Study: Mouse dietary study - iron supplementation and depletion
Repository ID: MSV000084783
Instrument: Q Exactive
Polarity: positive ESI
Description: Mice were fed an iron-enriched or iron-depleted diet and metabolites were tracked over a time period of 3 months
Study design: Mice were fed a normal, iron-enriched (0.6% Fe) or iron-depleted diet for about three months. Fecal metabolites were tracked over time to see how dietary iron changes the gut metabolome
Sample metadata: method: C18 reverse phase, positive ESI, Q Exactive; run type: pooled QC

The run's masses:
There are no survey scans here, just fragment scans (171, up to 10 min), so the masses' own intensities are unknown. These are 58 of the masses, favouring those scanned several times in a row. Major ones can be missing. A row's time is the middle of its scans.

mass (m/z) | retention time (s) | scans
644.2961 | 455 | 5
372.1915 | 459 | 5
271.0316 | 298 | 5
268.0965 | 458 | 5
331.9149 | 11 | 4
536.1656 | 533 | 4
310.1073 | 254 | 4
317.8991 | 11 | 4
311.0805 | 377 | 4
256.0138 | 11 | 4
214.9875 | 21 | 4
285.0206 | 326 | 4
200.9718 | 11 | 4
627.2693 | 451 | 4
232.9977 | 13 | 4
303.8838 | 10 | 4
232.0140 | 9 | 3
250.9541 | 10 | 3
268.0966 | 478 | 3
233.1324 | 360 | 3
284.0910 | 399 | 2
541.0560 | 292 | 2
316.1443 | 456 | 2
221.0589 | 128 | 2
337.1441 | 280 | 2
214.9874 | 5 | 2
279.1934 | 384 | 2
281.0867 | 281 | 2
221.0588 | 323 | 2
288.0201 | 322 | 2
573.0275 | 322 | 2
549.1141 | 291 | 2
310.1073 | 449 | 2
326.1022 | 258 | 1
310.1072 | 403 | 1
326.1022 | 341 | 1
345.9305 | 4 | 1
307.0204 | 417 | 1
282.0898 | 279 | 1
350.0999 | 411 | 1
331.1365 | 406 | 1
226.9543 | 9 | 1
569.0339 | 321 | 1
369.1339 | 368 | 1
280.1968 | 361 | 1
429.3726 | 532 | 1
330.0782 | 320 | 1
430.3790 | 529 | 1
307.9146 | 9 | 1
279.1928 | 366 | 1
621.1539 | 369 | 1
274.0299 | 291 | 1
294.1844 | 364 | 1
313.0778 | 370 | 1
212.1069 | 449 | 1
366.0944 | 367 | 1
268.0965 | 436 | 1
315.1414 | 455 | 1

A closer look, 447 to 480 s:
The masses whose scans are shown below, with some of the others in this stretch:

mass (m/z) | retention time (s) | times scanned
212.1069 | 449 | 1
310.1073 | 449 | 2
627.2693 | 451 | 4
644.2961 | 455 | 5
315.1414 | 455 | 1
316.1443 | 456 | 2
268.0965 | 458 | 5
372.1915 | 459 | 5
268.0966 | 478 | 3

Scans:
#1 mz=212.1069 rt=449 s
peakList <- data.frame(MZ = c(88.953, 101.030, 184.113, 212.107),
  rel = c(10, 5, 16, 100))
Likely formula C14H13NO ([M+H]+, ion C14H14NO+). Estimated probability 0.75.
Peak formulas, by exact mass: m/z 184.113 C13H14N+; m/z 212.107 precursor

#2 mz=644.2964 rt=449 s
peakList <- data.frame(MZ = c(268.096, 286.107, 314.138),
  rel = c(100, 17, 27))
Ion formula probably C36H42N3O8+. Another ion of the same compound would help confirm this. Estimated probability 0.89.
Peak formulas, by exact mass: m/z 268.096 C16H14NO3+; m/z 286.107 C16H16NO4+; m/z 314.138 C18H20NO4+

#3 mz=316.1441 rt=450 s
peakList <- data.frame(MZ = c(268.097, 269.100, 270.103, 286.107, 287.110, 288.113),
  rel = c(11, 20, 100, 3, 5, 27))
Losses from the precursor: C2H4 to 288.113, C2H6O to 270.103. Ranked ion formulas (unconfirmed): C20H18N3O+, score 0.41.

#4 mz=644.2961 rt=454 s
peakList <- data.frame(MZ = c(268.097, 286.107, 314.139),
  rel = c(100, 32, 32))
Ion formula probably C36H42N3O8+. Another ion of the same compound would help confirm this. Estimated probability 0.89.
Peak formulas, by exact mass: m/z 268.097 C16H14NO3+; m/z 286.107 C16H16NO4+; m/z 314.139 C18H20NO4+

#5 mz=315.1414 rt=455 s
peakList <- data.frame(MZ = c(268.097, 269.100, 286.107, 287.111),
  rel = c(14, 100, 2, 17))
Losses from the precursor: C2H4 to 287.111, C2H6O to 269.100. Ranked ion formulas (unconfirmed): C19H23O2S+, score 0.25; C13H24NaO7+, score 0.21.

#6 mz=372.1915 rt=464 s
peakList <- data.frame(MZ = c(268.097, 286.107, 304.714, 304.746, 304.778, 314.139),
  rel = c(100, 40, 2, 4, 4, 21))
Ranked ion formulas (unconfirmed): C20H26N3O4+, score 0.69. Top candidate: [M+H]+ of C20H25N3O4. Under C20H26N3O4+: fragments: 314.139 C18H20NO4+, 286.107 C16H16NO4+, 268.097 C16H14NO3+.

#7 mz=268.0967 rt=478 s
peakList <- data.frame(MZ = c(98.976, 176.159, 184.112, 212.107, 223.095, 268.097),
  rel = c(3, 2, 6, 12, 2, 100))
The ion is C16H14NO3+. Estimated probability 0.92.
Peak formulas, by exact mass: m/z 184.112 C13H14N+; m/z 212.107 C14H14NO+; m/z 268.097 precursor

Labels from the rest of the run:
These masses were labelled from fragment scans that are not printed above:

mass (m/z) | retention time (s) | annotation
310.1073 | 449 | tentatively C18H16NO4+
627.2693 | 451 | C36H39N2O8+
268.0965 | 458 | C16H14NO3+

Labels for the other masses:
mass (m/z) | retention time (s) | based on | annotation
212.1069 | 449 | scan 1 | probably C14H13NO [M+H]+
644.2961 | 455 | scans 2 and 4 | tentatively C36H42N3O8+
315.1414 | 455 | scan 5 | unlabelled
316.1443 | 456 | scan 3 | unlabelled
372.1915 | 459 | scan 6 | unlabelled
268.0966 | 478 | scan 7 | C16H14NO3+